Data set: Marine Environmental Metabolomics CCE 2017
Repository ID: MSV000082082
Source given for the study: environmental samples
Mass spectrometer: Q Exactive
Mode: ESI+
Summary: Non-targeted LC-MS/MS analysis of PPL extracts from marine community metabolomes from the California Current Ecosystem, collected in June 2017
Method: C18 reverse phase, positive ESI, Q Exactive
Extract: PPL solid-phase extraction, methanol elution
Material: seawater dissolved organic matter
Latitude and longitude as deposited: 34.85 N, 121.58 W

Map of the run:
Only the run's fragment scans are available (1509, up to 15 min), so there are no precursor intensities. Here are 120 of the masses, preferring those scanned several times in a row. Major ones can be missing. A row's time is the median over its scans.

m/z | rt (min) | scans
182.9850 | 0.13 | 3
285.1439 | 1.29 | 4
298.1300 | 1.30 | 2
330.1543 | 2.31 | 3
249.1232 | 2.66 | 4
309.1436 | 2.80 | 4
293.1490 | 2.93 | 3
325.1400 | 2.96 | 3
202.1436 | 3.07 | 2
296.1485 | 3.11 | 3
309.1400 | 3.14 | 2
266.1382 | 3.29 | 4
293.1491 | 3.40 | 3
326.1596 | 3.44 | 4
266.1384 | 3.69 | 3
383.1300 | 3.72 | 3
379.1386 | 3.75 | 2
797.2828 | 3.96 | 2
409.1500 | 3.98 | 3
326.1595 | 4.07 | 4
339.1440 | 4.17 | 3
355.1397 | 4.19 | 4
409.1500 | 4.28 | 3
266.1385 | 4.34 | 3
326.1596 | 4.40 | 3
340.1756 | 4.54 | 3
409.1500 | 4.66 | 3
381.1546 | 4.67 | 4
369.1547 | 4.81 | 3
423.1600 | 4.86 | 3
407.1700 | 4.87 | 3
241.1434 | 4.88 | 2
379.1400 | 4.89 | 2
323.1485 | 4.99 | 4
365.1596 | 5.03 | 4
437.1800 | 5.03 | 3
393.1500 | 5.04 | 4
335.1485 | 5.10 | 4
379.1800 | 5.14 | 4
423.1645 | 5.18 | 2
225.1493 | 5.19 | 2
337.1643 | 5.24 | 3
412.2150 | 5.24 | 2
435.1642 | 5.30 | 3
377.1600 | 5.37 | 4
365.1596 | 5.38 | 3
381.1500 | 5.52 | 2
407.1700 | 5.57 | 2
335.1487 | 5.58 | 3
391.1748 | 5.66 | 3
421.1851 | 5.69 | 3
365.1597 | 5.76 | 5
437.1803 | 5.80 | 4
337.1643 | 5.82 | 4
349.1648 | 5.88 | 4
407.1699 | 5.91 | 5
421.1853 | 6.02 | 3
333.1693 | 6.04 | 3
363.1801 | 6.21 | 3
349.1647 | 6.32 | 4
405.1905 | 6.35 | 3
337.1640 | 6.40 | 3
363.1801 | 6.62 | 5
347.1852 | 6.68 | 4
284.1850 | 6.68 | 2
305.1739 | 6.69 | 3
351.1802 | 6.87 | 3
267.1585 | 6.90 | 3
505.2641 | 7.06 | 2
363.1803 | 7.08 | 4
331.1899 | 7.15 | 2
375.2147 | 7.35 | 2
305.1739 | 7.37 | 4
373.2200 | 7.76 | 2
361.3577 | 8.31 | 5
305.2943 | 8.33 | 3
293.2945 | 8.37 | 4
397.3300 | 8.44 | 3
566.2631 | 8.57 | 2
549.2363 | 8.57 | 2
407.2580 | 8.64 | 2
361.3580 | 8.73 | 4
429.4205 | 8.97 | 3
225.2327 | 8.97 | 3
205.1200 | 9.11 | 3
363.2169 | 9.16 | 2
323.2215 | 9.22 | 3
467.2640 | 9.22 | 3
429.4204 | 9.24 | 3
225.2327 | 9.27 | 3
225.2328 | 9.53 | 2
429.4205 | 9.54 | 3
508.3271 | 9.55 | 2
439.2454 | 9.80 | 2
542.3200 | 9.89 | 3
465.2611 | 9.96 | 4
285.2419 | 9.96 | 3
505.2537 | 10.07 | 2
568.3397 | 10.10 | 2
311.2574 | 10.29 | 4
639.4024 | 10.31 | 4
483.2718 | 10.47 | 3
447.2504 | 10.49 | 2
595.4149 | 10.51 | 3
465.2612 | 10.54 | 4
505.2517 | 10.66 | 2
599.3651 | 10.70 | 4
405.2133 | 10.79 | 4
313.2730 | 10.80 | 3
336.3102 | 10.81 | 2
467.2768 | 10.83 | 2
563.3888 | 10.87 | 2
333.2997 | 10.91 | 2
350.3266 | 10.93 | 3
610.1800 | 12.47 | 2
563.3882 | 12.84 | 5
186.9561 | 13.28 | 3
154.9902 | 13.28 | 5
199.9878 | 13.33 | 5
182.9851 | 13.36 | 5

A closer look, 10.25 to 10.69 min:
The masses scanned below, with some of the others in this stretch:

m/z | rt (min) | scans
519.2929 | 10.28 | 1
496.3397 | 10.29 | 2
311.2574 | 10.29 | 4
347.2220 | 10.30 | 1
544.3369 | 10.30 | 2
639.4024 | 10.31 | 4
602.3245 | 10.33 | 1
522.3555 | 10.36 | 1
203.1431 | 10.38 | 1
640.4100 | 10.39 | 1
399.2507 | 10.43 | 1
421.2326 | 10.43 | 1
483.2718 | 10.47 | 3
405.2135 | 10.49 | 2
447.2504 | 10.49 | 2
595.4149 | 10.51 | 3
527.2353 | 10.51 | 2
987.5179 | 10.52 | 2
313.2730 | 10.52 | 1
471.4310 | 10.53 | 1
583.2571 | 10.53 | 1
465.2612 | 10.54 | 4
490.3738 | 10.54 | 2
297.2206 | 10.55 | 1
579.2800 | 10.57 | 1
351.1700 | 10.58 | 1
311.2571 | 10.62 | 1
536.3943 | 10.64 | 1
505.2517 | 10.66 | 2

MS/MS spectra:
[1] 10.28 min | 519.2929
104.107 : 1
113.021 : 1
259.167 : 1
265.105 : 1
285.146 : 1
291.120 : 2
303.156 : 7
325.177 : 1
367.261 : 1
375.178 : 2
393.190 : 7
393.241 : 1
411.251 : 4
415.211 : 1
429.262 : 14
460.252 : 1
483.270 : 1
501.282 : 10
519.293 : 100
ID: Likely formula C27H44O8 ([M+Na]+, ion C27H44NaO8+). Estimated probability 0.98.
Fragment ions: 519.293: C27H44NaO8+ (precursor) | 501.282: C27H42NaO7+ (loss of H2O) | 429.262: C24H38NaO5+ (loss of C3H6O3) | 411.251: C24H36NaO4+ | 393.190: C19H30NaO7+ | 375.178: C19H28NaO6+ | 367.261: C23H36NaO2+ | 325.177: C19H26NaO3+ | 303.156: C16H24NaO4+ | 291.120: C14H20NaO5+ | 285.146: C16H22NaO3+ | 265.105: C12H18NaO5+ | 259.167: C15H24NaO2+ | 113.021: C3H6NaO3+

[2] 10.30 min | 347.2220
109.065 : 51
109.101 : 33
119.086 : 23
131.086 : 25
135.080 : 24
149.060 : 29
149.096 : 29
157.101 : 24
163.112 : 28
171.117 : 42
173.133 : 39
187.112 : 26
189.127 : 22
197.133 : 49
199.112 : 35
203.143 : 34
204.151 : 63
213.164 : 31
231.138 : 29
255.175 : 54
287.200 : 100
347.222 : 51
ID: Likely formula C21H30O4 ([M+H]+, ion C21H31O4+). Estimated probability 0.87.
Fragment ions: 347.222: C21H31O4+ (precursor) | 287.200: C19H27O2+ (loss of C2H4O2) | 255.175: C18H23O+ (loss of C3H8O3) | 231.138: C15H19O2+ | 213.164: C16H21+ | 204.151: C14H20O+• | 203.143: C14H19O+ | 199.112: C14H15O+ | 197.133: C15H17+ | 189.127: C13H17O+ | 187.112: C13H15O+ | 173.133: C13H17+ | 171.117: C13H15+ | 163.112: C11H15O+ | 157.101: C12H13+ | 149.096: C10H13O+ | 149.060: C9H9O2+ | 135.080: C9H11O+ | 131.086: C10H11+ | 119.086: C9H11+ | 109.101: C8H13+ | 109.065: C7H9O+

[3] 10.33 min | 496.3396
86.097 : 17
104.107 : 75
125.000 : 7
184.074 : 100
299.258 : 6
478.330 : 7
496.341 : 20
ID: [M+H]+ of LPC 16:0, C24H50NO7P (rule-based lipid annotation). The spectrum gives chain length, not branching or attachment site.
Fragment ions: 496.341: C24H51NO7P+ (precursor) | 478.330: C24H49NO6P+ (loss of H2O) | 299.258: C18H35O3+ | 184.074: C5H15NO4P+ | 125.000: C2H6O4P+ | 104.107: C5H14NO+ | 86.097: C5H12N+

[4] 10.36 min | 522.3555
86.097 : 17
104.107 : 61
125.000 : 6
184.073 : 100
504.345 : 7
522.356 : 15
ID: lysophosphatidylcholine; LPC 18:1; C26H52NO7P; [M+H]+.
Fragment ions: 522.356: C26H53NO7P+ (precursor) | 504.345: C26H51NO6P+ (loss of H2O) | 184.073: C5H15NO4P+ | 125.000: C2H6O4P+ | 104.107: C5H14NO+ | 86.097: C5H12N+

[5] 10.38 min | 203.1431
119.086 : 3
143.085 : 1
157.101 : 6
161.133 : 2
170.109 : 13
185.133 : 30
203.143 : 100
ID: Composition C14H19O+; not identified further. Estimated probability 1.00.
Fragment ions: 203.143: C14H19O+ (precursor) | 185.133: C14H17+ (loss of H2O) | 170.109: C13H14+• | 161.133: C12H17+ (loss of C2H2O) | 157.101: C12H13+ (loss of C2H6O) | 143.085: C11H11+ (loss of C3H8O) | 119.086: C9H11+ (loss of C5H8O)

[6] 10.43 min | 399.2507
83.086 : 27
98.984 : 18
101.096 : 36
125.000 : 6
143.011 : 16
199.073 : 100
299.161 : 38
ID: Putatively Tri(butoxyethyl)phosphate (C18H39O7P, [M+H]+): C(CCC)OCCOP(=O)(OCCOCCCC)OCCOCCCC. Belongs to Organic acids and derivatives > Organic phosphoric acids and derivatives.
Fragment ions: 299.161: C12H28O6P+ (piece *OP(=O)(OCCOCCCC)OCCOCCCC) | 199.073: C6H16O5P+ | 143.011: C2H8O5P+ | 125.000: C2H6O4P+ | 101.096: C6H13O+ (piece *CCOCCCC) | 98.984: H4O4P+ | 83.086: C6H11+

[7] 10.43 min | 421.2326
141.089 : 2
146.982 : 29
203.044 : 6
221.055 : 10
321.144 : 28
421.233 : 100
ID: Appears at about the same time as scan 6, and the two masses fit one molecule, C18H39O7P, as [M+H]+ there and [M+Na]+ here. The ion is then C18H39NaO7P+.
Ranked candidates for C18H39O7P [M+Na]+: Tri(butoxyethyl)phosphate, CCCCOCCOP(=O)(OCCOCCCC)OCCOCCCC (0.17) | something else (0.83)
Fragment ions: 421.233: C18H39NaO7P+ (precursor) | 321.144: C12H27NaO6P+ | 221.055: C6H15NaO5P+ | 203.044: C6H13NaO4P+ | 146.982: C2H5NaO4P+ | 141.089: C6H14NaO2+

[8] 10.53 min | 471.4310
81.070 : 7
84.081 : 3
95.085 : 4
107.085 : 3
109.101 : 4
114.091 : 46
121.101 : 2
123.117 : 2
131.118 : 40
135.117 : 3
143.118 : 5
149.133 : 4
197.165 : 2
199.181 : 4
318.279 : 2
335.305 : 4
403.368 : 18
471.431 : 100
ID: Likely formula C31H54N2O ([M+H]+, ion C31H55N2O+). Estimated probability 0.97. Class: Prenol lipids.
Ranked candidates for C31H54N2O [M+H]+: CC(=O)NCCCCN(CC=C(C)C)CC=C(C)CCC=C(C)CCC=C(C)CCC=C(C)C (in silico) (0.10) | something else (0.90)
Fragment ions: 471.431: C31H55N2O+ (precursor) | 403.368: C26H47N2O+ (loss of C5H8) | 335.305: C21H39N2O+ | 318.279: C21H36NO+ | 199.181: C11H23N2O+ | 197.165: C11H21N2O+ | 149.133: C11H17+ | 143.118: C7H15N2O+ | 135.117: C10H15+ | 131.118: C6H15N2O+ | 123.117: C9H15+ | 114.091: C6H12NO+ | 109.101: C8H13+ | 107.085: C8H11+ | 95.085: C7H11+ | 84.081: C5H10N+ | 81.070: C6H9+

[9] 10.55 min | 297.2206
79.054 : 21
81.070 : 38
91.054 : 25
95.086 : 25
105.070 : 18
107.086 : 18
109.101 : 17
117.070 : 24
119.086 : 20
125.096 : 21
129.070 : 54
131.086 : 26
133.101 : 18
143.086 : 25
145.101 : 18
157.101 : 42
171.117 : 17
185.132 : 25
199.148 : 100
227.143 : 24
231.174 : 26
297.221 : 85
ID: Composition C21H29O+; not identified further. Another ion of the same compound would help confirm this. Estimated probability 0.95.
Fragment ions: 297.221: C21H29O+ (precursor) | 231.174: C16H23O+ (loss of C5H6) | 227.143: C16H19O+ (loss of C5H10) | 199.148: C15H19+ (loss of C6H10O) | 185.132: C14H17+ | 171.117: C13H15+ | 157.101: C12H13+ | 143.086: C11H11+ | 131.086: C10H11+ | 129.070: C10H9+ | 125.096: C8H13O+ | 119.086: C9H11+ | 117.070: C9H9+ | 109.101: C8H13+ | 107.086: C8H11+ | 105.070: C8H9+ | 95.086: C7H11+ | 91.054: C7H7+ | 81.070: C6H9+ | 79.054: C6H7+

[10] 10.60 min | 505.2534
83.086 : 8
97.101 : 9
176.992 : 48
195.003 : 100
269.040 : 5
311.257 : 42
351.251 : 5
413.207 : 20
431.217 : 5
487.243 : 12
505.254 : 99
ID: Composition C22H43NaO9P+; not identified further. Estimated probability 0.99. Class: Glycerophospholipids.
Fragment ions: 505.254: C22H43NaO9P+ (precursor) | 487.243: C22H41NaO8P+ (loss of H2O) | 431.217: C19H37NaO7P+ (loss of C3H6O2) | 413.207: C19H35NaO6P+ (loss of C3H8O3) | 351.251: C19H36NaO4+ | 311.257: C19H35O3+ | 195.003: C3H9NaO6P+ | 176.992: C3H7NaO5P+ | 97.101: C7H13+ | 83.086: C6H11+

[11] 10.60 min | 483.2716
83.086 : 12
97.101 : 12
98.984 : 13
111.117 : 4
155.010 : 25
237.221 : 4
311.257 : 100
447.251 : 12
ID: Likely formula C22H43O9P ([M+H]+, ion C22H44O9P+). Estimated probability 0.99. Class: Glycerophospholipids.
Fragment ions: 447.251: C22H40O7P+ (loss of 2 H2O) | 311.257: C19H35O3+ | 237.221: C16H29O+ | 155.010: C3H8O5P+ | 111.117: C8H15+ | 98.984: H4O4P+ | 97.101: C7H13+ | 83.086: C6H11+

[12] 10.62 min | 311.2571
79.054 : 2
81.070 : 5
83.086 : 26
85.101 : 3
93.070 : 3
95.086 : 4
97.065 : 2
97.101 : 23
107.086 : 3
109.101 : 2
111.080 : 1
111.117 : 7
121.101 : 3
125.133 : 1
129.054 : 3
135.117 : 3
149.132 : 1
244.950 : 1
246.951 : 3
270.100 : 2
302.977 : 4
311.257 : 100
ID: Composition C19H35O3+; not identified further. Estimated probability 1.00. Class: Glycerolipids.
Fragment ions: 311.257: C19H35O3+ (precursor) | 149.132: C11H17+ | 135.117: C10H15+ | 129.054: C6H9O3+ | 125.133: C9H17+ | 111.117: C8H15+ | 111.080: C7H11O+ | 109.101: C8H13+ | 107.086: C8H11+ | 97.101: C7H13+ | 97.065: C6H9O+ | 95.086: C7H11+ | 93.070: C7H9+ | 85.101: C6H13+ | 83.086: C6H11+ | 81.070: C6H9+ | 79.054: C6H7+

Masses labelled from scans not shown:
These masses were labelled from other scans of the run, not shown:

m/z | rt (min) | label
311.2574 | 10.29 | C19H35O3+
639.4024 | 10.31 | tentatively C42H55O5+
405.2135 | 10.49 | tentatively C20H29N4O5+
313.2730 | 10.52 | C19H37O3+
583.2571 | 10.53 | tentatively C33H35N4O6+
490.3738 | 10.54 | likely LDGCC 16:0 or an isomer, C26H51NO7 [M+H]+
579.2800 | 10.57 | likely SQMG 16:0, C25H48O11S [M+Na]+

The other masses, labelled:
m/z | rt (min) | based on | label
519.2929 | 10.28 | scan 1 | probably C27H44O8 [M+Na]+
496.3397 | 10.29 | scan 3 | LPC 16:0, C24H50NO7P [M+H]+
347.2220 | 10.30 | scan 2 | probably C21H30O4 [M+H]+
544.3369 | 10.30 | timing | probably [M+Na]+ of the molecule that gives 522.3555 (LPC 18:1)
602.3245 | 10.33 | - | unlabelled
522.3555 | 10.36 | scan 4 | LPC 18:1, C26H52NO7P [M+H]+
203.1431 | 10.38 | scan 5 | C14H19O+
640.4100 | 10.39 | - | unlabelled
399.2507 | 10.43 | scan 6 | putatively Tri(butoxyethyl)phosphate, C18H39O7P [M+H]+, usually a lab contaminant
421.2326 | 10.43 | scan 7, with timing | probably [M+Na]+ of the molecule that gives 399.2507 (putatively Tri(butoxyethyl)phosphate), usually a lab contaminant
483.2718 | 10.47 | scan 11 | probably C22H43O9P [M+H]+
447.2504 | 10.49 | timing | probably [M+H-2H2O]+ of the molecule that gives 483.2718 (C22H43O9P)
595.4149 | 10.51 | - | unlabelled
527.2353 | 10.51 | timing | probably [M+2Na-H]+ of the molecule that gives 483.2718 (C22H43O9P)
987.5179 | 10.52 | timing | probably [2M+Na]+ of the molecule that gives 483.2718 (C22H43O9P)
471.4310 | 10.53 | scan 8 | probably C31H54N2O [M+H]+
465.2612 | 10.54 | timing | probably [M+H-H2O]+ of the molecule that gives 483.2718 (C22H43O9P)
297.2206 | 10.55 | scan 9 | probably C21H29O+
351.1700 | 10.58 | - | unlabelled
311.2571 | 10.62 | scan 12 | C19H35O3+
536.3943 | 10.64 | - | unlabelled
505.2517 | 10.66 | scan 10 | C22H43NaO9P+

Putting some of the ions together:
- At 10.36 min, 2 masses probably come from one molecule, LPC 18:1 (C26H52NO7P): 522.3555 [M+H]+ and 544.3369 [M+Na]+.
- At 10.43 min, 2 masses probably come from one molecule, putatively Tri(butoxyethyl)phosphate (C18H39O7P), usually a lab contaminant: 399.2507 [M+H]+ and 421.2326 [M+Na]+.
- At 10.47 min, 5 masses probably come from one molecule, C22H43O9P: 483.2718 [M+H]+, 465.2612 [M+H-H2O]+, 447.2504 [M+H-2H2O]+, 527.2353 [M+2Na-H]+ and 987.5179 [2M+Na]+.